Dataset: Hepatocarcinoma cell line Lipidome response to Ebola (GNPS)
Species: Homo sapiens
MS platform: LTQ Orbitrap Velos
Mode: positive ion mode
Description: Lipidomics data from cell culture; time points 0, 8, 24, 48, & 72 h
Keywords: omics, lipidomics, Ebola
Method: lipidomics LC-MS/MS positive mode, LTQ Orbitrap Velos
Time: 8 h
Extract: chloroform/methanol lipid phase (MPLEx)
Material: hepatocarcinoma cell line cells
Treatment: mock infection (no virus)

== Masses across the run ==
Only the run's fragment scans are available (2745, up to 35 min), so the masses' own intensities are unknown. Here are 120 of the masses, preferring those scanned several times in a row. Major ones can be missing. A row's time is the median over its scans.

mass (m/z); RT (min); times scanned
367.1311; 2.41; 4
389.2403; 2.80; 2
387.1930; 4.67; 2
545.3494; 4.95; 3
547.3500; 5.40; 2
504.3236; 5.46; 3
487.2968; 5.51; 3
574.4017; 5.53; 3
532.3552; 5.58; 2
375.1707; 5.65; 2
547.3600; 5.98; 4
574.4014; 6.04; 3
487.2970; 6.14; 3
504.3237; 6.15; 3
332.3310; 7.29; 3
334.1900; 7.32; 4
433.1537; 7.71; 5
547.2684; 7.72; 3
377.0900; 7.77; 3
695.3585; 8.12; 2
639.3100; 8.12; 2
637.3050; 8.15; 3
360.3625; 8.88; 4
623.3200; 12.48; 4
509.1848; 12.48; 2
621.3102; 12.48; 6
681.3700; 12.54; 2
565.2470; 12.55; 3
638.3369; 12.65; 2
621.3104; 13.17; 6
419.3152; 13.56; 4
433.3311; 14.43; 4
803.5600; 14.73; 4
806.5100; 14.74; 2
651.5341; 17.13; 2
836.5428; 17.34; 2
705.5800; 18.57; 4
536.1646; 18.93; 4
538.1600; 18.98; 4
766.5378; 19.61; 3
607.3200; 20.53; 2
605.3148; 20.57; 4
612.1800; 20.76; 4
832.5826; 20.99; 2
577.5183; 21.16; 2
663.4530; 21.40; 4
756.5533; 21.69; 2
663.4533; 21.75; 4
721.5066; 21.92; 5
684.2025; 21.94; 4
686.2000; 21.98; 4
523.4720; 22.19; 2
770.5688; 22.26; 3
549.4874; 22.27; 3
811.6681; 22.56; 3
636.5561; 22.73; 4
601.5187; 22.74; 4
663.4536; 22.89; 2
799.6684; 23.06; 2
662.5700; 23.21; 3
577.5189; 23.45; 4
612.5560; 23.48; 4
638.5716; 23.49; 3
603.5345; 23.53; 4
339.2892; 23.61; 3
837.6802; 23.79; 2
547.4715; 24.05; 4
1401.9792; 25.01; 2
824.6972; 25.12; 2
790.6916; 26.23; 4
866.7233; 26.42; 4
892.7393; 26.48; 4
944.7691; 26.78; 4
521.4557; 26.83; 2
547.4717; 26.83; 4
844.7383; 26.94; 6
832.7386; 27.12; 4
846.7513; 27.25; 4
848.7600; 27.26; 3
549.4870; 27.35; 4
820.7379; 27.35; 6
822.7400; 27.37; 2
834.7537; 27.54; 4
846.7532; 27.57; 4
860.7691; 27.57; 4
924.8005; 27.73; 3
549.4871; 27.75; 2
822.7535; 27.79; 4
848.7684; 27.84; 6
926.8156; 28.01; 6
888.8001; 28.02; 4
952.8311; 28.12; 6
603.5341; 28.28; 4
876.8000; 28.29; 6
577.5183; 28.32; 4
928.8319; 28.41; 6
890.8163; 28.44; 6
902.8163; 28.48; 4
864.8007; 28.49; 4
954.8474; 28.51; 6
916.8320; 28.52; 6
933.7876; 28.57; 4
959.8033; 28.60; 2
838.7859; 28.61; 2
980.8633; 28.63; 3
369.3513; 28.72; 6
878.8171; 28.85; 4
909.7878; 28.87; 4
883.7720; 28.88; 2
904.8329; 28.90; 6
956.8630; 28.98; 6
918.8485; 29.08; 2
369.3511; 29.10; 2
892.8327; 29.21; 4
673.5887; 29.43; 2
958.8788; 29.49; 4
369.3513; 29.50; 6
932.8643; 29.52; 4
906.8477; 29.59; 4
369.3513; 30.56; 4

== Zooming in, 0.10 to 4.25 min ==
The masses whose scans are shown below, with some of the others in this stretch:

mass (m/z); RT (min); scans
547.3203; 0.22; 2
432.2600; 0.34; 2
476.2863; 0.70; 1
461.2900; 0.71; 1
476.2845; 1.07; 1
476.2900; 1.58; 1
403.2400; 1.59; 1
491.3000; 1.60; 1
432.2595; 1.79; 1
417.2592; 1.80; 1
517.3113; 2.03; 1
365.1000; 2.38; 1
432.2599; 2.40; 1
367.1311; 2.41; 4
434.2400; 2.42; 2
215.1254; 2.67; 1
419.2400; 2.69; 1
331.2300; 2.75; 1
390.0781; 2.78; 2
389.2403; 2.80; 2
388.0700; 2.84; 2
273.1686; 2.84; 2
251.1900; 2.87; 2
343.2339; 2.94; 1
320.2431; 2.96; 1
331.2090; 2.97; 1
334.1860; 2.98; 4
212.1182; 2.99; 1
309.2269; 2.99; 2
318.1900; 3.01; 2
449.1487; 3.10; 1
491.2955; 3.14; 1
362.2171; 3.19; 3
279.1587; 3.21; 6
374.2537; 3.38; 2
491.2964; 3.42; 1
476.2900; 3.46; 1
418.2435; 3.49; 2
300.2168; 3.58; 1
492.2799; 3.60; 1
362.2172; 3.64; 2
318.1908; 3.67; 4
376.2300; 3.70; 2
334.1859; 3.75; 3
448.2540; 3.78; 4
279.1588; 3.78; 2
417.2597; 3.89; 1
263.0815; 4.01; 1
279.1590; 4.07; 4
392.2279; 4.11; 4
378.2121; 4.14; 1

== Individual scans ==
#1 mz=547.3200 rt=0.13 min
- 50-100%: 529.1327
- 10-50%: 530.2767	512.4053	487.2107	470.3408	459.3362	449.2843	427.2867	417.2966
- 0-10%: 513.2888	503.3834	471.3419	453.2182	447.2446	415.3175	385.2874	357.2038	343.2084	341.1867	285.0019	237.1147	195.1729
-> No confident formula. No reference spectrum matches.

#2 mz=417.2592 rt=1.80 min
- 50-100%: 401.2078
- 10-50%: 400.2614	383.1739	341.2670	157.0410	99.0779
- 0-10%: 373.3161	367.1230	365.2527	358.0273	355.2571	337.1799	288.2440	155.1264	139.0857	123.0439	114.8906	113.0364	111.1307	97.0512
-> Fragments with one fitting formula: 123.0439 C7H7O2+, 97.0512 C3H5N4+. No confident formula. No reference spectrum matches.

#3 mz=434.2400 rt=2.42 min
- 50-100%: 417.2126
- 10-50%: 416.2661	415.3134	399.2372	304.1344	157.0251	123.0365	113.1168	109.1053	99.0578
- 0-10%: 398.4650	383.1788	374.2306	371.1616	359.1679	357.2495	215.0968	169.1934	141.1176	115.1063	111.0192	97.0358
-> Ion formula probably C20H36NO9+. This scan alone may not settle the call. Some main peaks are unassigned, so the spectrum may be mixed.

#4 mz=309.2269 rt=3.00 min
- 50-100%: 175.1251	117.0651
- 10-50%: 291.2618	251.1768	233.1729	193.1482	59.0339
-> Composition C15H33O6+; not identified further. This scan alone may not settle the call. Some main peaks are unassigned, so the spectrum may be mixed.

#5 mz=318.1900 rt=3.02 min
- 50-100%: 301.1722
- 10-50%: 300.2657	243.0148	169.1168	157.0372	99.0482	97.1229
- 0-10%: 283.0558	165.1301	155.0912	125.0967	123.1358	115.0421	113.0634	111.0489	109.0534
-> Composition C15H28NO6+; not identified further. This scan alone may not settle the call. Some main peaks are unassigned, so the spectrum may be mixed.

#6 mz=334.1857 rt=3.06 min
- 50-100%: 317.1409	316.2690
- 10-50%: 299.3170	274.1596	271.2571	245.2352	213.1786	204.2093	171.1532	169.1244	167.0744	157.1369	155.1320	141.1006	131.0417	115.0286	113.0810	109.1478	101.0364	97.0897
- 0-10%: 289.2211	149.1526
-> Ion formula probably C15H28NO7+. This scan alone may not settle the call. Some main peaks are unassigned, so the spectrum may be mixed.

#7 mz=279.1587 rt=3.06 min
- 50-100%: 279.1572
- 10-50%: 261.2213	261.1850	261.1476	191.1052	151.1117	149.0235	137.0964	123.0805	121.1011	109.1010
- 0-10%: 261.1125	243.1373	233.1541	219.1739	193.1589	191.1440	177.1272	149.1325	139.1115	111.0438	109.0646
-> Likely formula C16H22O4 ([M+H]+, ion C16H23O4+). This scan alone may not settle the call. Estimated probability 0.78.
Chance of each structure for C16H22O4 [M+H]+: Dibutyl phthalate, CCCCOC(=O)c1ccccc1C(=O)OCCCC: 0.12 | none of these: 0.88
Peaks: 109.0646: C7H9O+ (loss of C9H14O3) | 109.1010: C8H13+ (loss of C8H10O4) | 111.0438: C6H7O2+ (loss of C10H16O2) | 121.1011: C9H13+ (loss of C7H10O4) | 123.0805: C8H11O+ (loss of C8H12O3) | 137.0964: C9H13O+ (loss of C7H10O3) | 139.1115: C9H15O+ (loss of C7H8O3) | 149.0235: C8H5O3+ (loss of C8H18O) | 149.1325: C11H17+ (loss of C5H6O4) | 151.1117: C10H15O+ (loss of C6H8O3) | 177.1272: C12H17O+ (loss of C4H6O3) | 191.1440: C13H19O+ (loss of C3H4O3) | 193.1589: C13H21O+ (loss of C3H2O3) | 233.1541: C15H21O2+ (loss of CH2O2) | 279.1572: precursor

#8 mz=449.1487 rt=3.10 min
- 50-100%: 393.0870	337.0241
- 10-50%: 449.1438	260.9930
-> Precursor loses C4H8 to 393.0870. Ranked ion formulas (unconfirmed): C20H25N4O6S+ 0.71. If right, neutral C20H24N4O6S, [M+H]+. Assuming C20H25N4O6S+: assigned product ions: 393.0870 C16H17N4O6S+, 337.0241 C12H9N4O6S+, 260.9930 C6H5N4O6S+. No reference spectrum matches.

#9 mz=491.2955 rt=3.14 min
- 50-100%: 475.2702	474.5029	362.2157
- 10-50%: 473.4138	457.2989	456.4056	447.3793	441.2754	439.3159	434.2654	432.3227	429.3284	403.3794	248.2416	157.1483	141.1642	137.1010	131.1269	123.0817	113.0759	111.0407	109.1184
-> Fragments with one fitting formula: 141.1642 C10H21+. No confident formula. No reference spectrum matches.

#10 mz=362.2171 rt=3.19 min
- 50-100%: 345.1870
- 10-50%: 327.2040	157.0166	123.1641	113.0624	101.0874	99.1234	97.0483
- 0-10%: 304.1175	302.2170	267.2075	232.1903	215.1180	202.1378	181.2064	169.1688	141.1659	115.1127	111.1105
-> Composition C17H32NO7+; not identified further. This scan alone may not settle the call.

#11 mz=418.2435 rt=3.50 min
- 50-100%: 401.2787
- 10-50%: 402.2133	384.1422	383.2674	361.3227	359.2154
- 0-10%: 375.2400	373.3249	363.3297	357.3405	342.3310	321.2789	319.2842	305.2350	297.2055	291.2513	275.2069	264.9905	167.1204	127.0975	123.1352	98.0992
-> Ion formula probably C20H36NO8+. This scan alone may not settle the call. Some main peaks are unassigned, so the spectrum may be mixed.

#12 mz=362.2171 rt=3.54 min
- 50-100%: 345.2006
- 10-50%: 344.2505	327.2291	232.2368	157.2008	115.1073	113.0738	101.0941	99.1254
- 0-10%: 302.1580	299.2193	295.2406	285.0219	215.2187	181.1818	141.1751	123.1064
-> Composition C17H32NO7+; not identified further. This scan alone may not settle the call. Some main peaks are unassigned, so the spectrum may be mixed.

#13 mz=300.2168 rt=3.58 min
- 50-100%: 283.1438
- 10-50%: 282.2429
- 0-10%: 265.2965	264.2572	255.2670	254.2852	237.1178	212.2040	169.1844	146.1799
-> Composition C16H30NO4+; not identified further. This scan alone may not settle the call. Some main peaks are unassigned, so the spectrum may be mixed.

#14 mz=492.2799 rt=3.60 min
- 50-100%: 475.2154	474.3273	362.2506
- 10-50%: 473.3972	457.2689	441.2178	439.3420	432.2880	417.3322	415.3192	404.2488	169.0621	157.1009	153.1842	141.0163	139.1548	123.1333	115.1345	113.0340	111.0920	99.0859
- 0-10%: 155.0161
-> Composition C23H42NO10+; not identified further. This scan alone may not settle the call. Some main peaks are unassigned, so the spectrum may be mixed.

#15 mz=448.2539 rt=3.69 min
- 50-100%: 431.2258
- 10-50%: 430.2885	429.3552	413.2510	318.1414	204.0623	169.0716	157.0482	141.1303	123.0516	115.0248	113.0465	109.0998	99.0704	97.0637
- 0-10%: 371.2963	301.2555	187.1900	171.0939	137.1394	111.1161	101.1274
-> No confident formula. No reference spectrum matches.

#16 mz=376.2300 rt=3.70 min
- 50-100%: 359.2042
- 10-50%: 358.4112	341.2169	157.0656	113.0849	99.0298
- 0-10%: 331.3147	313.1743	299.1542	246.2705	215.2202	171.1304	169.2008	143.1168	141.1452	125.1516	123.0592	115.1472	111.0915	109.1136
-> Precursor loses NH3 to 359.2042. Fragments with one fitting formula: 111.0915 C6H11N2+. No confident formula. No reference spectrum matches.

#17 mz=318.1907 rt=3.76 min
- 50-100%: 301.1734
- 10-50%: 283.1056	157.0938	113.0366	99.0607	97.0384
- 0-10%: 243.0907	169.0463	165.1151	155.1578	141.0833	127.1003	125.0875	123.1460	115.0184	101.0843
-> Composition C15H28NO6+; not identified further. This scan alone may not settle the call. Some main peaks are unassigned, so the spectrum may be mixed.

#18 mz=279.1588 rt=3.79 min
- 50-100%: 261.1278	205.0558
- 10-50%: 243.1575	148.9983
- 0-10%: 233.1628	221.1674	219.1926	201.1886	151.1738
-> Composition C16H23O4+; not identified further. This scan alone may not settle the call. Some main peaks are unassigned, so the spectrum may be mixed.

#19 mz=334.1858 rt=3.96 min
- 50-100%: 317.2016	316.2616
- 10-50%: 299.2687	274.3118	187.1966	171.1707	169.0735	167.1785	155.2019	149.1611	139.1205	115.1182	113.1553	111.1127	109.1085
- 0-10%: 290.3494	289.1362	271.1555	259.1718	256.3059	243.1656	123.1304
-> Composition C15H28NO7+; not identified further. This scan alone may not settle the call. Some main peaks are unassigned, so the spectrum may be mixed.

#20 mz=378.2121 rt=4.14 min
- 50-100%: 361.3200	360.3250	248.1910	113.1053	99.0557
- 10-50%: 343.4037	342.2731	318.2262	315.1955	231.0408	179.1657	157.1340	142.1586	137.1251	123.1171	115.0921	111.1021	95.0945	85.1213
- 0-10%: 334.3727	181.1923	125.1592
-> Fragments with one fitting formula: 157.1340 C8H17N2O+, 123.1171 C9H15+, 99.0557 C4H7N2O+. No confident formula. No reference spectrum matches.

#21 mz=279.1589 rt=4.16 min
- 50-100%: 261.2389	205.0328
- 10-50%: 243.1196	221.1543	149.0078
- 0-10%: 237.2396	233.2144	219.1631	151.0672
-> Composition C16H23O4+; not identified further. This scan alone may not settle the call. Some main peaks are unassigned, so the spectrum may be mixed.

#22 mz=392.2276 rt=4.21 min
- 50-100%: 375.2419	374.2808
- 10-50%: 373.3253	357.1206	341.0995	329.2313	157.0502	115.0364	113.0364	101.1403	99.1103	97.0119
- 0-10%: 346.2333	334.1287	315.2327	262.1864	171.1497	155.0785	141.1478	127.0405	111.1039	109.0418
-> Ion formula probably C18H34NO8+. This scan alone may not settle the call. Some main peaks are unassigned, so the spectrum may be mixed.

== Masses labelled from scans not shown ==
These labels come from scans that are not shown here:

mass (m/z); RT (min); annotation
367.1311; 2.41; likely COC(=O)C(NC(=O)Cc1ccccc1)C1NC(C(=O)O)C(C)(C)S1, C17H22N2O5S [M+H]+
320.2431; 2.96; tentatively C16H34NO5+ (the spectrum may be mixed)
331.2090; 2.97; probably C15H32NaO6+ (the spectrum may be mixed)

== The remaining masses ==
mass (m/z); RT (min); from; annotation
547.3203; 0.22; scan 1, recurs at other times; unlabelled (perhaps background, or a peak's tail)
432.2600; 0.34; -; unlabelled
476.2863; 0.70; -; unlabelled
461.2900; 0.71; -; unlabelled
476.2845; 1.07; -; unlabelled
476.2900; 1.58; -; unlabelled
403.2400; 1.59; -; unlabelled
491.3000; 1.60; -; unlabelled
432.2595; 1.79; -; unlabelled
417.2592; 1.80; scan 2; unlabelled
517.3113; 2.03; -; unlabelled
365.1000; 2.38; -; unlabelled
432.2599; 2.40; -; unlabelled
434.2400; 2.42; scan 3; tentatively C20H36NO9+ (the spectrum may be mixed)
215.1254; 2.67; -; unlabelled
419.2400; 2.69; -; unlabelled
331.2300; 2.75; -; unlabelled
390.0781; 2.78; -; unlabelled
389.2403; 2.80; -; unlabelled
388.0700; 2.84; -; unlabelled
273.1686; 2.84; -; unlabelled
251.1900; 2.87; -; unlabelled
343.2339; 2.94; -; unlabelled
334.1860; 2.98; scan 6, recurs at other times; tentatively C15H28NO7+ (the spectrum may be mixed) (perhaps background, or a peak's tail)
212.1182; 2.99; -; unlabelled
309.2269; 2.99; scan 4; probably C15H33O6+ (the spectrum may be mixed)
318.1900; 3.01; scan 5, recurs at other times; probably C15H28NO6+ (the spectrum may be mixed) (perhaps background, or a peak's tail)
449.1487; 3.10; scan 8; unlabelled
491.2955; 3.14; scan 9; unlabelled
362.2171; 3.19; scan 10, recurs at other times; probably C17H32NO7+ (perhaps background, or a peak's tail)
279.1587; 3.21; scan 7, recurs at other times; probably C16H22O4 [M+H]+ (perhaps background, or a peak's tail)
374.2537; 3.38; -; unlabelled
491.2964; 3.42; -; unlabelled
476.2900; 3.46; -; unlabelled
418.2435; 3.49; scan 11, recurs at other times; tentatively C20H36NO8+ (the spectrum may be mixed) (perhaps background, or a peak's tail)
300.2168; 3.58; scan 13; probably C16H30NO4+ (the spectrum may be mixed)
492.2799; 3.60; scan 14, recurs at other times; probably C23H42NO10+ (the spectrum may be mixed) (perhaps background, or a peak's tail)
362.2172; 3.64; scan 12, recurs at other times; probably C17H32NO7+ (the spectrum may be mixed) (perhaps background, or a peak's tail)
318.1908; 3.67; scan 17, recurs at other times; probably C15H28NO6+ (the spectrum may be mixed) (perhaps background, or a peak's tail)
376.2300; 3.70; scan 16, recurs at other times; unlabelled (perhaps background, or a peak's tail)
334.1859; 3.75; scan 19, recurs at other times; probably C15H28NO7+ (the spectrum may be mixed) (perhaps background, or a peak's tail)
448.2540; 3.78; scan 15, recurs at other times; unlabelled (perhaps background, or a peak's tail)
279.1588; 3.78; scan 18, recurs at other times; probably C16H23O4+ (the spectrum may be mixed) (perhaps background, or a peak's tail)
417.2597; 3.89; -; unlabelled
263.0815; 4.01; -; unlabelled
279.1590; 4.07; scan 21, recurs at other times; probably C16H23O4+ (the spectrum may be mixed) (perhaps background, or a peak's tail)
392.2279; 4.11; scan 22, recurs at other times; tentatively C18H34NO8+ (the spectrum may be mixed) (perhaps background, or a peak's tail)
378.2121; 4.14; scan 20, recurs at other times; unlabelled (perhaps background, or a peak's tail)